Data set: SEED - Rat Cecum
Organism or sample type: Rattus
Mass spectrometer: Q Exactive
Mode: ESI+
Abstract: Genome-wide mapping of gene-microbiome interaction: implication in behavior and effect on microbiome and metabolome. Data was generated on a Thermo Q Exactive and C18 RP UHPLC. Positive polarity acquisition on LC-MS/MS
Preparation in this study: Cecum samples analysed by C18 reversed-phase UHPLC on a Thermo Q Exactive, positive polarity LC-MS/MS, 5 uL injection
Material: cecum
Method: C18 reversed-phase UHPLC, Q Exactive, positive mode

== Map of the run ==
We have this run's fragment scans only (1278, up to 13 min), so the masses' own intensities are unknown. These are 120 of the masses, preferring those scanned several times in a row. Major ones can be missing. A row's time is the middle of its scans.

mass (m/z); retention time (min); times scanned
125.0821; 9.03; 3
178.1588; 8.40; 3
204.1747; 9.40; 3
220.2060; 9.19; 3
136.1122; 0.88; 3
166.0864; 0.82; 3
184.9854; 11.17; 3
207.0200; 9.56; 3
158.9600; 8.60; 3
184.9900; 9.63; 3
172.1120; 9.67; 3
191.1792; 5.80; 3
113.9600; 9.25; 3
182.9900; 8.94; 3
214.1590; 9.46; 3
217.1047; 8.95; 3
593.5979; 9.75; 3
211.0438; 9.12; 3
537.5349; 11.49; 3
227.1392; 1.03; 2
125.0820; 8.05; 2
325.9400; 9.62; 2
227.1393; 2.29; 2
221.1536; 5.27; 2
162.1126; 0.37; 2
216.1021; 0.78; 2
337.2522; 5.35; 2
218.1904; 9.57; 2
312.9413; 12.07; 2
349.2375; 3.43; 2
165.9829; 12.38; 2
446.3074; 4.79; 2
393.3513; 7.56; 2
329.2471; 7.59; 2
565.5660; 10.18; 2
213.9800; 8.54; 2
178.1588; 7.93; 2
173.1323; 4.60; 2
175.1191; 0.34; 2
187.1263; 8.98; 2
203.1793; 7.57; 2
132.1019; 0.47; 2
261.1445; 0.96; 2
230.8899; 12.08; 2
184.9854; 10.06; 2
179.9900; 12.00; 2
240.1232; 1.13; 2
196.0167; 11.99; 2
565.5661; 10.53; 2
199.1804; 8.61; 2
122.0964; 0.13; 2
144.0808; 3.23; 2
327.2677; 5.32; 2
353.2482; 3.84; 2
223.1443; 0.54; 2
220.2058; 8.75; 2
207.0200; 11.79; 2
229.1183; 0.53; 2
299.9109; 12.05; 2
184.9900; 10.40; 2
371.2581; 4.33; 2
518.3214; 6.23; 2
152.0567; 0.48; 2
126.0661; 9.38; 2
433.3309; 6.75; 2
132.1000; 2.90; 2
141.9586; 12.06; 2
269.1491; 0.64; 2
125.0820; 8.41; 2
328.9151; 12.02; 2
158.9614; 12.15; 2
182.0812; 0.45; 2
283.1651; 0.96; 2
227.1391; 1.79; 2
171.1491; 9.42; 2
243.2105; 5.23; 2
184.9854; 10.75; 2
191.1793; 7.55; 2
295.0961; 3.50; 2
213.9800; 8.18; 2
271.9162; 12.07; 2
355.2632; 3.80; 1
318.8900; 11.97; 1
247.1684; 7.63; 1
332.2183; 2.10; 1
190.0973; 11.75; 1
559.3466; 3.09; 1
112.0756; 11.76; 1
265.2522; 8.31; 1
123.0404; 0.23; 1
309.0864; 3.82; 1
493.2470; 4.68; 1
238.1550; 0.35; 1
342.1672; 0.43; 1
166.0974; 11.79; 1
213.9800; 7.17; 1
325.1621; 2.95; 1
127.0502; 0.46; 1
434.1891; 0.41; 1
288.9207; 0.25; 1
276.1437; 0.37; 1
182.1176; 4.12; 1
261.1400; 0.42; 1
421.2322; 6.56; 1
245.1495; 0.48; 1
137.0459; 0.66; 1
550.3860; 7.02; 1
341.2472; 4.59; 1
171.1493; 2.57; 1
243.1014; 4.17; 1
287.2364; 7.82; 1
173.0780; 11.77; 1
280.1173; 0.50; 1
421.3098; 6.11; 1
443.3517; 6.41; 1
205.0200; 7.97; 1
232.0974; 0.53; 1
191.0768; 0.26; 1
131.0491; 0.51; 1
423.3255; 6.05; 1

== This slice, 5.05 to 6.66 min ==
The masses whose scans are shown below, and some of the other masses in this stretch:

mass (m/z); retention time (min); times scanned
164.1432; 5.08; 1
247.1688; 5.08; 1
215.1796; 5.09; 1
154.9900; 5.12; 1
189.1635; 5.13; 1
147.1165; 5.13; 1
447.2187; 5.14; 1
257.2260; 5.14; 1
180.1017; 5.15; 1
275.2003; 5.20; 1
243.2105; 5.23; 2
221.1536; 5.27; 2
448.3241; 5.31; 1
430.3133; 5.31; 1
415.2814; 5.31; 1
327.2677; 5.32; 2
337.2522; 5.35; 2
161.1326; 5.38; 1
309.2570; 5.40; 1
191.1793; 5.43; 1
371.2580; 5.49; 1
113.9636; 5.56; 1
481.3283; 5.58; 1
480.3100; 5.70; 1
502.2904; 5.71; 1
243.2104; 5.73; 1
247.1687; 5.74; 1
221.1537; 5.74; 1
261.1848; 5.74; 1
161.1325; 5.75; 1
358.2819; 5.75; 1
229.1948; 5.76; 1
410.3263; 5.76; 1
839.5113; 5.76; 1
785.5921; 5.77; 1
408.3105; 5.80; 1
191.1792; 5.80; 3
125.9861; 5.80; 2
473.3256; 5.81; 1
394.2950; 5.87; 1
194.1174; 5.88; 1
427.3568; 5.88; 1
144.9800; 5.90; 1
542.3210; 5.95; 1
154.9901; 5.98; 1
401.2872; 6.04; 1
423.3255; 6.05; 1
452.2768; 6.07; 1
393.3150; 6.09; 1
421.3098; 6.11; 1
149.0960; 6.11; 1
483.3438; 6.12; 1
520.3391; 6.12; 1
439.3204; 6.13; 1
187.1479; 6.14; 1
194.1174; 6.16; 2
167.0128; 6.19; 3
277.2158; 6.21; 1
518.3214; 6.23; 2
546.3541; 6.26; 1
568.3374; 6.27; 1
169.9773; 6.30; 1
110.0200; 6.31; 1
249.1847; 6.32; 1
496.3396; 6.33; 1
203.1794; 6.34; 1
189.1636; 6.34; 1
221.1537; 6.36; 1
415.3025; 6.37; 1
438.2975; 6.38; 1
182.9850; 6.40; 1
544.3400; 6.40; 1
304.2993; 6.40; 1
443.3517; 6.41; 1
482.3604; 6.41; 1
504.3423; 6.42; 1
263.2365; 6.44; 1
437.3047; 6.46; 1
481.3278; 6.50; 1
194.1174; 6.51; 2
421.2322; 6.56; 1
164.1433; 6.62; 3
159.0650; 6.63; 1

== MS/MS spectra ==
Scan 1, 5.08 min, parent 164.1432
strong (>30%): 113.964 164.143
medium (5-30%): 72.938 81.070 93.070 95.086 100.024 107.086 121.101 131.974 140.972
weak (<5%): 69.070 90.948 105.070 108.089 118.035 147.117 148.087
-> Composition C11H18N+; not identified further. A better scan would help confirm this.

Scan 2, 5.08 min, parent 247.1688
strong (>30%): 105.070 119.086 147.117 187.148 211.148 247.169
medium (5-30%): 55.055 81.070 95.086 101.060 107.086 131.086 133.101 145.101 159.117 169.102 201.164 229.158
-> Composition C16H23O2+; not identified further.
Peak formulas, by exact mass: m/z 55.055 C4H7+; m/z 81.070 C6H9+; m/z 95.086 C7H11+; m/z 101.060 C5H9O2+; m/z 105.070 C8H9+; m/z 107.086 C8H11+; m/z 119.086 C9H11+; m/z 131.086 C10H11+; m/z 133.101 C10H13+; m/z 145.101 C11H13+; m/z 147.117 C11H15+; m/z 159.117 C12H15+ (loss of C4H8O2); m/z 169.102 C13H13+; m/z 187.148 C14H19+ (loss of C2H4O2); m/z 201.164 C15H21+ (loss of CH2O2); m/z 211.148 C16H19+ (loss of 2 H2O); m/z 229.158 C16H21O+ (loss of H2O); m/z 247.169 C16H23O2+ precursor

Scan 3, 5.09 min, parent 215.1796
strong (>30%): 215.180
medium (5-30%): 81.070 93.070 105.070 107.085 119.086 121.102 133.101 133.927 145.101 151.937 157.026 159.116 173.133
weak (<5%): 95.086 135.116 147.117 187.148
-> Composition C16H23+; not identified further.
Peak formulas, by exact mass: m/z 81.070 C6H9+; m/z 93.070 C7H9+; m/z 95.086 C7H11+; m/z 105.070 C8H9+; m/z 107.085 C8H11+; m/z 119.086 C9H11+ (loss of C7H12); m/z 121.102 C9H13+ (loss of C7H10); m/z 133.101 C10H13+ (loss of C6H10); m/z 135.116 C10H15+ (loss of C6H8); m/z 145.101 C11H13+ (loss of C5H10); m/z 147.117 C11H15+ (loss of C5H8); m/z 159.116 C12H15+ (loss of C4H8); m/z 173.133 C13H17+ (loss of C3H6); m/z 187.148 C14H19+ (loss of C2H4); m/z 215.180 C16H23+ precursor

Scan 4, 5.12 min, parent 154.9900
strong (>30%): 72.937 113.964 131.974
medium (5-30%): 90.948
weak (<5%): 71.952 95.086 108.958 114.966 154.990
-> Reads as inorganic or metal-containing ion.

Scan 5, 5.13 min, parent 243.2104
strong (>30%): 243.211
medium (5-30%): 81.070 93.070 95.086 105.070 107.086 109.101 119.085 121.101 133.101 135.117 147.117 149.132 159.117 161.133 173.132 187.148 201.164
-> Composition C18H27+; not identified further.
Peak formulas, by exact mass: m/z 81.070 C6H9+; m/z 93.070 C7H9+; m/z 95.086 C7H11+; m/z 105.070 C8H9+; m/z 107.086 C8H11+; m/z 109.101 C8H13+; m/z 119.085 C9H11+; m/z 121.101 C9H13+; m/z 133.101 C10H13+; m/z 135.117 C10H15+; m/z 147.117 C11H15+ (loss of C7H12); m/z 149.132 C11H17+ (loss of C7H10); m/z 159.117 C12H15+ (loss of C6H12); m/z 161.133 C12H17+ (loss of C6H10); m/z 173.132 C13H17+ (loss of C5H10); m/z 187.148 C14H19+ (loss of C4H8); m/z 201.164 C15H21+ (loss of C3H6); m/z 243.211 C18H27+ precursor

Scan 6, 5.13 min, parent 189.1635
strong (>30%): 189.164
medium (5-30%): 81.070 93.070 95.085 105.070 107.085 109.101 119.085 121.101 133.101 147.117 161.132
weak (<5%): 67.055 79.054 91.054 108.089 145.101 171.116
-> Composition C14H21+; not identified further.
Peak formulas, by exact mass: m/z 67.055 C5H7+; m/z 79.054 C6H7+; m/z 81.070 C6H9+; m/z 91.054 C7H7+ (loss of C7H14); m/z 93.070 C7H9+ (loss of C7H12); m/z 95.085 C7H11+ (loss of C7H10); m/z 105.070 C8H9+ (loss of C6H12); m/z 107.085 C8H11+ (loss of C6H10); m/z 109.101 C8H13+ (loss of C6H8); m/z 119.085 C9H11+ (loss of C5H10); m/z 121.101 C9H13+ (loss of C5H8); m/z 133.101 C10H13+ (loss of C4H8); m/z 145.101 C11H13+ (loss of C3H8); m/z 147.117 C11H15+ (loss of C3H6); m/z 161.132 C12H17+ (loss of C2H4); m/z 189.164 C14H21+ precursor

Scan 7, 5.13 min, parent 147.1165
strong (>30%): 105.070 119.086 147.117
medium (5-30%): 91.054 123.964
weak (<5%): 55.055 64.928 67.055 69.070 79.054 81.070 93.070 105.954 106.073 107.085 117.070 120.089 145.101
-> Composition C11H15+; not identified further.
Peak formulas, by exact mass: m/z 55.055 C4H7+ (loss of C7H8); m/z 67.055 C5H7+ (loss of C6H8); m/z 69.070 C5H9+ (loss of C6H6); m/z 79.054 C6H7+ (loss of C5H8); m/z 81.070 C6H9+ (loss of C5H6); m/z 91.054 C7H7+ (loss of C4H8); m/z 93.070 C7H9+ (loss of C4H6); m/z 105.070 C8H9+ (loss of C3H6); m/z 119.086 C9H11+ (loss of C2H4); m/z 147.117 C11H15+ precursor

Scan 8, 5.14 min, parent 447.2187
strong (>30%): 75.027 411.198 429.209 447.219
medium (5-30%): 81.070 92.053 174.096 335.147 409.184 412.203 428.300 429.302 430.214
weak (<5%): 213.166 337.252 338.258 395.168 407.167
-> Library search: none. Ranked ion formulas (unconfirmed): C25H35O5S+, score 0.19. Precursor loses H2O to 429.209, 2 H2O to 411.198. By mass alone: 81.070 C6H9+.

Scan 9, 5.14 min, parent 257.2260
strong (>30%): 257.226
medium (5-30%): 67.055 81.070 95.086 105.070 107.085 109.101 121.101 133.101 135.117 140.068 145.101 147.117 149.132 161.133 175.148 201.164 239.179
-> Composition C19H29+; not identified further. Likely class: Steroids and steroid derivatives.
Candidates, with the chance of each: 14% Androstane-3,17-diol, CC12CCC3C(CCC4CC(O)CCC43C)C1CCC2O as [M+H-2H2O]+; 9% CC12CCCC1C1CC=C3CC(O)CCC3(C)C1CC2 as [M+H-H2O]+; 9% CC12CCCC=C1CCC1C2CCC2(C)C(O)CCC12 as [M+H-H2O]+; 68% other
Peak formulas, by exact mass: m/z 67.055 C5H7+; m/z 81.070 C6H9+; m/z 95.086 C7H11+; m/z 105.070 C8H9+; m/z 107.085 C8H11+; m/z 109.101 C8H13+; m/z 121.101 C9H13+; m/z 133.101 C10H13+; m/z 135.117 C10H15+; m/z 145.101 C11H13+; m/z 147.117 C11H15+; m/z 149.132 C11H17+; m/z 161.133 C12H17+ (loss of C7H12); m/z 175.148 C13H19+ (loss of C6H10); m/z 201.164 C15H21+ (loss of C4H8); m/z 257.226 C19H29+ precursor

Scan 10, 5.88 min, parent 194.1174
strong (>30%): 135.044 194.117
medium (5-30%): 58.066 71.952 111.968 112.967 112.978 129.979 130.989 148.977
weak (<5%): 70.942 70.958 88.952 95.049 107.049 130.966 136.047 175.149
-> C11H16NO2+; most likely C11H16NO2 as [M]+. No structure assigned.
Candidates for C11H16NO2 [M]+, with the chance of each: 48% (4-carboxyphenyl)methyl-trimethylazanium, C[N+](C)(C)Cc1ccc(C(=O)O)cc1; 3% (3-carboxyphenyl)methyl-trimethylazanium, C[N+](C)(C)Cc1cccc(C(=O)O)c1; 49% other
Peak formulas, by exact mass: m/z 58.066 C3H8N+; m/z 107.049 C7H7O+ (loss of C4H9NO); m/z 135.044 C8H7O2+ (loss of C3H9N); m/z 194.117 C11H16NO2+ precursor

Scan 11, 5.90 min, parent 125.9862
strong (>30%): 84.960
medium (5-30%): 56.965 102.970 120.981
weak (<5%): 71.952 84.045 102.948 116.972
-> Likely calcium adduct ion: CaC3H4NO2+.

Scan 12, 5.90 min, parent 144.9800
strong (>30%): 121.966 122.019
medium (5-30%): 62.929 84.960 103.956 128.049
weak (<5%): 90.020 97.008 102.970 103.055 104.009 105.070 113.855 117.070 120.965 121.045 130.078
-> Reads as inorganic or metal-containing ion.

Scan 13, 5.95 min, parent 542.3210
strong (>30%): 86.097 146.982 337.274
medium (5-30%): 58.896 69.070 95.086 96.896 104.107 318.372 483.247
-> C26H50NNaO7P+; most likely C26H50NO7P as [M+Na]+. No structure assigned. Likely class: Glycerophospholipids.
Peak formulas, by exact mass: m/z 69.070 C5H9+; m/z 86.097 C5H12N+; m/z 95.086 C7H11+; m/z 104.107 C5H14NO+; m/z 146.982 C2H5NaO4P+; m/z 337.274 C21H37O3+; m/z 483.247 C23H41NaO7P+ (loss of C3H9N)

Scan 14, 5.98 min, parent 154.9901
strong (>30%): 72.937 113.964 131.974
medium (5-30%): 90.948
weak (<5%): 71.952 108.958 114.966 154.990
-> Reads as inorganic or metal-containing ion.

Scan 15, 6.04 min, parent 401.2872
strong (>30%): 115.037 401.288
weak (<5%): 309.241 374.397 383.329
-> C20H42NaO6+; most likely C20H42O6 as [M+Na]+. No structure assigned.
Peak formulas, by exact mass: m/z 115.037 C3H8NaO3+; m/z 401.288 C20H42NaO6+ precursor

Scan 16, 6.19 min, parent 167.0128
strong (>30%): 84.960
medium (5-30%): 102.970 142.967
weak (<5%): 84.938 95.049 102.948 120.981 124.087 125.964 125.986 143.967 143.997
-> Reads as inorganic or metal-containing ion.

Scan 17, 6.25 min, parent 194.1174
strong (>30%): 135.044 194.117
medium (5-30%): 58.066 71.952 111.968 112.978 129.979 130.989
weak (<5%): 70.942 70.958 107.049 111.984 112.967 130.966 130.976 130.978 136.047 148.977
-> C11H16NO2+; most likely C11H16NO2 as [M]+. No structure assigned.
Candidates for C11H16NO2 [M]+, with the chance of each: 48% (4-carboxyphenyl)methyl-trimethylazanium, C[N+](C)(C)Cc1ccc(C(=O)O)cc1; 3% (3-carboxyphenyl)methyl-trimethylazanium, C[N+](C)(C)Cc1cccc(C(=O)O)c1; 49% other
Peak formulas, by exact mass: m/z 58.066 C3H8N+; m/z 107.049 C7H7O+ (loss of C4H9NO); m/z 135.044 C8H7O2+ (loss of C3H9N); m/z 194.117 C11H16NO2+ precursor

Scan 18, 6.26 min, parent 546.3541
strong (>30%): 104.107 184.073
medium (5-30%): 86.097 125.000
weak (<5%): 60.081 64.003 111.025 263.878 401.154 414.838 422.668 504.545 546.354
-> Level 3: LPC 20:3 | C28H52NO7P | [M+H]+.
Peak formulas, by exact mass: m/z 86.097 C5H12N+; m/z 104.107 C5H14NO+; m/z 125.000 C2H6O4P+; m/z 184.073 C5H15NO4P+; m/z 546.354 C28H53NO7P+ precursor

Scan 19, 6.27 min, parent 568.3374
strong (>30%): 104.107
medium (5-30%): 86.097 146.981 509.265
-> Appears at about the same time as scan 18, and the two masses fit one molecule, C28H52NO7P, as [M+H]+ there and [M+Na]+ here. Going by this scan only: Likely the lipid LPC 22:6 (C30H50NO7P, [M+H]+). A better scan would help confirm this.
Peak formulas, by exact mass: m/z 86.097 C5H12N+; m/z 104.107 C5H14NO+; m/z 509.265 C27H42O7P+ (loss of C3H9N)

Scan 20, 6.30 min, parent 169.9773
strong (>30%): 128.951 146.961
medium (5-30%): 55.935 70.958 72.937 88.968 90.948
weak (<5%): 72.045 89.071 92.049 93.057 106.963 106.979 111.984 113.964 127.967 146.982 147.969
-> Reads as inorganic or metal-containing ion.

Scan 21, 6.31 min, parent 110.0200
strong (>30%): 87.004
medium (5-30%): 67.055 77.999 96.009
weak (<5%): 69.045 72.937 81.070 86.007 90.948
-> Reads as inorganic or metal-containing ion. A better scan would help confirm this.

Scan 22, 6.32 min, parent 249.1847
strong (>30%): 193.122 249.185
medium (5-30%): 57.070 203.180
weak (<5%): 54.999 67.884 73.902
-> C16H25O2+; most likely C16H24O2 as [M+H]+. No structure assigned.
Candidates for C16H24O2 [M+H]+, with the chance of each: 43% 3',5'-Bis(tert-butyl)-4'-hydroxyacetophenone, CC(=O)c1cc(C(C)(C)C)c(O)c(C(C)(C)C)c1; 17% 4-tert-butyl-3-methoxy-2-(3-methylbut-2-enyl)phenol, COc1c(C(C)(C)C)ccc(O)c1CC=C(C)C; 4% Cc1cc(C(C)(C)C(=O)O)cc(C(C)(C)C)c1C (in silico); 36% other
Peak formulas, by exact mass: m/z 57.070 C4H9+; m/z 193.122 C12H17O2+ (loss of C4H8); m/z 203.180 C15H23+ (loss of CH2O2); m/z 249.185 C16H25O2+ precursor

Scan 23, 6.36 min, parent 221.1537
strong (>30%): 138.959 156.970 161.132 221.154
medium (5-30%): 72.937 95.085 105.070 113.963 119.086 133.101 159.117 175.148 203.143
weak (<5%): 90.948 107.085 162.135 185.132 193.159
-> C14H21O2+; most likely C14H20O2 as [M+H]+. No structure assigned.
Peak formulas, by exact mass: m/z 95.085 C7H11+; m/z 105.070 C8H9+; m/z 107.085 C8H11+; m/z 119.086 C9H11+; m/z 133.101 C10H13+ (loss of C4H8O2); m/z 159.117 C12H15+ (loss of C2H6O2); m/z 161.132 C12H17+ (loss of C2H4O2); m/z 175.148 C13H19+ (loss of CH2O2); m/z 185.132 C14H17+ (loss of 2 H2O); m/z 193.159 C13H21O+ (loss of CO); m/z 203.143 C14H19O+ (loss of H2O); m/z 221.154 C14H21O2+ precursor

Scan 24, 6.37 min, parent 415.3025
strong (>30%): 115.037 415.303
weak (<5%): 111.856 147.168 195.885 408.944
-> Best ion formula, uncertain: C21H44NaO6+.
Peak formulas, by exact mass: m/z 115.037 C3H8NaO3+; m/z 415.303 C21H44NaO6+ precursor

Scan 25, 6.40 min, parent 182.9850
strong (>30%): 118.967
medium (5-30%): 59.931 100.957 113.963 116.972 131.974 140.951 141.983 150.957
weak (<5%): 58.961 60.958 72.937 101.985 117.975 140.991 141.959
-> Reads as inorganic or metal-containing ion.

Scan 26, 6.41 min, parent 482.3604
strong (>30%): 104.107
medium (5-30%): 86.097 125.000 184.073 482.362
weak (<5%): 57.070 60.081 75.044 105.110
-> Lipid LPC O-16:0 (C24H52NO6P, [M+H]+), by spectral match. Class: ether lysophosphatidylcholine.
Peak formulas, by exact mass: m/z 57.070 C4H9+; m/z 60.081 C3H10N+; m/z 75.044 C3H7O2+; m/z 86.097 C5H12N+; m/z 104.107 C5H14NO+; m/z 125.000 C2H6O4P+; m/z 184.073 C5H15NO4P+; m/z 482.362 C24H53NO6P+ precursor

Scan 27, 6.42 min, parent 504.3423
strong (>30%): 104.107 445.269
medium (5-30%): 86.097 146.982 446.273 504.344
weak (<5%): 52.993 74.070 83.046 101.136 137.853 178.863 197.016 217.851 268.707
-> Elutes with scan 26, and together they fit one molecule, C24H52NO6P, as [M+H]+ there and [M+Na]+ here. A weak lead: LPC O-16:0, C24H52NO6P, [M+Na]+.
Peak formulas, by exact mass: m/z 86.097 C5H12N+; m/z 104.107 C5H14NO+; m/z 146.982 C2H5NaO4P+; m/z 445.269 C21H43NaO6P+ (loss of C3H9N); m/z 504.344 C24H52NNaO6P+ precursor

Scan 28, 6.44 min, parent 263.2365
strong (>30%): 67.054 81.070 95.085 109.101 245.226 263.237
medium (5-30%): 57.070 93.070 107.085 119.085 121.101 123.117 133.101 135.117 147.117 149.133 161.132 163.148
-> Composition C18H31O+; not identified further. Likely class: Fatty Acyls.
Peak formulas, by exact mass: m/z 57.070 C4H9+; m/z 67.054 C5H7+; m/z 81.070 C6H9+; m/z 93.070 C7H9+; m/z 95.085 C7H11+; m/z 107.085 C8H11+; m/z 109.101 C8H13+; m/z 119.085 C9H11+; m/z 121.101 C9H13+; m/z 123.117 C9H15+; m/z 133.101 C10H13+; m/z 135.117 C10H15+; m/z 147.117 C11H15+; m/z 149.133 C11H17+; m/z 161.132 C12H17+; m/z 163.148 C12H19+; m/z 245.226 C18H29+ (loss of H2O); m/z 263.237 C18H31O+ precursor

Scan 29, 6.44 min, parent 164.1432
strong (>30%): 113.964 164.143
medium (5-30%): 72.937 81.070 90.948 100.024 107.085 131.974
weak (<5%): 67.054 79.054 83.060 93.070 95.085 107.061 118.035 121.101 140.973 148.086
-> Reads as inorganic or metal-containing ion. A better scan would help confirm this.

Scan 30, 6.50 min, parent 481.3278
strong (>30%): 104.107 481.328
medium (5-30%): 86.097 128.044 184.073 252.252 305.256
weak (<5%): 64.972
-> Composition C29H46NaO4+; not identified further. Another ion of the same compound would help confirm this.

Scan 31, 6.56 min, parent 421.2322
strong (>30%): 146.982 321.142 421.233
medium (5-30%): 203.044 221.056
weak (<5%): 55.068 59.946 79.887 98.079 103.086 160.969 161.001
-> Tentatively Tri(butoxyethyl)phosphate, CCCCOCCOP(=O)(OCCOCCCC)OCCOCCCC (C18H39O7P, [M+Na]+). Likely class: Organic phosphoric acids and derivatives. A better scan would help confirm this.
Candidates for C18H39O7P [M+Na]+, with the chance of each: 76% Tri(butoxyethyl)phosphate, CCCCOCCOP(=O)(OCCOCCCC)OCCOCCCC; 24% other
Peak formulas, by exact mass: m/z 146.982 C2H5NaO4P+; m/z 203.044 C6H13NaO4P+; m/z 221.056 C6H15NaO5P+; m/z 421.233 C18H39NaO7P+ precursor

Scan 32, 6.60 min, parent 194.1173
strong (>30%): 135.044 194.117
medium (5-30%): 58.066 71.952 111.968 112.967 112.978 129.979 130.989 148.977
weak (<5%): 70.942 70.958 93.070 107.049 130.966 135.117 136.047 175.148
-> C11H16NO2+; most likely C11H16NO2 as [M]+. No structure assigned.
Candidates for C11H16NO2 [M]+, with the chance of each: 48% (4-carboxyphenyl)methyl-trimethylazanium, C[N+](C)(C)Cc1ccc(C(=O)O)cc1; 3% (3-carboxyphenyl)methyl-trimethylazanium, C[N+](C)(C)Cc1cccc(C(=O)O)c1; 49% other
Peak formulas, by exact mass: m/z 58.066 C3H8N+; m/z 107.049 C7H7O+ (loss of C4H9NO); m/z 135.044 C8H7O2+ (loss of C3H9N); m/z 194.117 C11H16NO2+ precursor

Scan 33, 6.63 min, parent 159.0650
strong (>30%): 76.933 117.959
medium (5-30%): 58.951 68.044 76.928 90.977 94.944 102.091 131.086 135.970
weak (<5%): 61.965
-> Reads as inorganic or metal-containing ion.

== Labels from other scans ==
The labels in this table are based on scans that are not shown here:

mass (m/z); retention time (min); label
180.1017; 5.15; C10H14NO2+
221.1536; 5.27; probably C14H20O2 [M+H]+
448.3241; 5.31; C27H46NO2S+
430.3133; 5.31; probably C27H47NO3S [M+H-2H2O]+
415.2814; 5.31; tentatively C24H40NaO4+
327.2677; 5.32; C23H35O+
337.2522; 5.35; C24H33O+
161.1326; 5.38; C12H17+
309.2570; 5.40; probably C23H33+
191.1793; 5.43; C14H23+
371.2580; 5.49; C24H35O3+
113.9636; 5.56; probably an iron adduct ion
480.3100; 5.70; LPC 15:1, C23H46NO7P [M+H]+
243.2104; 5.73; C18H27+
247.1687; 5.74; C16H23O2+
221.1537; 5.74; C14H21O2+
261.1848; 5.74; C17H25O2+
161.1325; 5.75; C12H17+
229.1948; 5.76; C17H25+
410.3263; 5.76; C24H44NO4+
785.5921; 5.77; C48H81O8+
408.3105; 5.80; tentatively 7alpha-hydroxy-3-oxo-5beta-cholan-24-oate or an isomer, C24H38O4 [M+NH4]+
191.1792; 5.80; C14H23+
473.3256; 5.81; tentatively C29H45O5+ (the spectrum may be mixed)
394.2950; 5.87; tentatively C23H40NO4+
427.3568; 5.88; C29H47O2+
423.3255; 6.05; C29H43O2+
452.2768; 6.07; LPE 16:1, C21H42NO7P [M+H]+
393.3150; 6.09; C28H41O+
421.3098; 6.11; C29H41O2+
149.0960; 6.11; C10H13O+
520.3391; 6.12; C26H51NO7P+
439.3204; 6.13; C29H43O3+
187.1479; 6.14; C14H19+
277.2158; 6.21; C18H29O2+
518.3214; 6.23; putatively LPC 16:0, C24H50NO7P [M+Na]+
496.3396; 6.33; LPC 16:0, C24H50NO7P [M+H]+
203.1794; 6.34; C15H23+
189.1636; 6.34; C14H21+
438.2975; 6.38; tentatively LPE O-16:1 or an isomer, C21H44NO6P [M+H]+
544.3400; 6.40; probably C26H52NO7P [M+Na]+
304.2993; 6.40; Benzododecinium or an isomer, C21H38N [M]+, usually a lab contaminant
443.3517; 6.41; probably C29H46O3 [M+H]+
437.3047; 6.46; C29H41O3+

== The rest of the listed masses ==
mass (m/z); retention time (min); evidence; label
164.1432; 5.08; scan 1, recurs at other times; probably C11H18N+ (perhaps background, or a peak's tail)
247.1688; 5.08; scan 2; C16H23O2+
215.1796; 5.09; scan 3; C16H23+
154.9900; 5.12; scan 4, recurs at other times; probably an inorganic or metal-containing ion (perhaps background, or a peak's tail)
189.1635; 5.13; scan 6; C14H21+
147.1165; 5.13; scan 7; C11H15+
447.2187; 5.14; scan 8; unknown
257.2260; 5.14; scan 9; C19H29+
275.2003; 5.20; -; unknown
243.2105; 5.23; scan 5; C18H27+
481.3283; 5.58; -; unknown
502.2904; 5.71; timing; probably [M+Na]+ of the molecule that gives 480.3100 (LPC 15:1)
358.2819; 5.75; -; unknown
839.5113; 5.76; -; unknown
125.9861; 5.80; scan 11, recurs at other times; probably a calcium adduct ion (perhaps background, or a peak's tail)
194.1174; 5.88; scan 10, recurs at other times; probably C11H16NO2 [M]+ (perhaps background, or a peak's tail)
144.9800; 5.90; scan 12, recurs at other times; probably an inorganic or metal-containing ion (perhaps background, or a peak's tail)
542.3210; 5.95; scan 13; probably C26H50NO7P [M+Na]+
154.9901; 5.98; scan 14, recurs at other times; probably an inorganic or metal-containing ion (perhaps background, or a peak's tail)
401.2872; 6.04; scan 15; probably C20H42O6 [M+Na]+
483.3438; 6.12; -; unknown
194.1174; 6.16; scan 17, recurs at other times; probably C11H16NO2 [M]+ (perhaps background, or a peak's tail)
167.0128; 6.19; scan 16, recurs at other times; probably an inorganic or metal-containing ion (perhaps background, or a peak's tail)
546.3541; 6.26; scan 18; LPC 20:3, C28H52NO7P [M+H]+
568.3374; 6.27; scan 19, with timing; likely LPC 22:6, C30H50NO7P [M+H]+, though it may just be [M+Na]+ of the molecule that gives 546.3541 (LPC 20:3)
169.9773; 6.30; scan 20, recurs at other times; probably an inorganic or metal-containing ion (perhaps background, or a peak's tail)
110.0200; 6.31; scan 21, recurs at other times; probably an inorganic or metal-containing ion (perhaps background, or a peak's tail)
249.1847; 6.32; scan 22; probably C16H24O2 [M+H]+
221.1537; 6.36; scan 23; probably C14H20O2 [M+H]+
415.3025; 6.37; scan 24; tentatively C21H44NaO6+
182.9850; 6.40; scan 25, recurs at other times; probably an inorganic or metal-containing ion (perhaps background, or a peak's tail)
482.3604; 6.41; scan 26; putatively LPC O-16:0, C24H52NO6P [M+H]+
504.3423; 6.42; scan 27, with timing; probably [M+Na]+ of the molecule that gives 482.3604 (putatively LPC O-16:0)
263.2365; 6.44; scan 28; C18H31O+
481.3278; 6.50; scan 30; probably C29H46NaO4+
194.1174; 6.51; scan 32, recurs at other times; probably C11H16NO2 [M]+ (perhaps background, or a peak's tail)
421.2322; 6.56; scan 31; tentatively Tri(butoxyethyl)phosphate, C18H39O7P [M+Na]+, usually a lab contaminant
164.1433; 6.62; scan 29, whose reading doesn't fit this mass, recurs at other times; unknown (perhaps background, or a peak's tail)
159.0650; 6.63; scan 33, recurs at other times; probably an inorganic or metal-containing ion (perhaps background, or a peak's tail)

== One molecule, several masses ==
- At 5.70 min, 2 masses probably come from one molecule, LPC 15:1 (C23H46NO7P): 480.3100 [M+H]+ and 502.2904 [M+Na]+.
- At 6.41 min, 2 masses probably come from one molecule, putatively LPC O-16:0 (C24H52NO6P): 482.3604 [M+H]+ and 504.3423 [M+Na]+.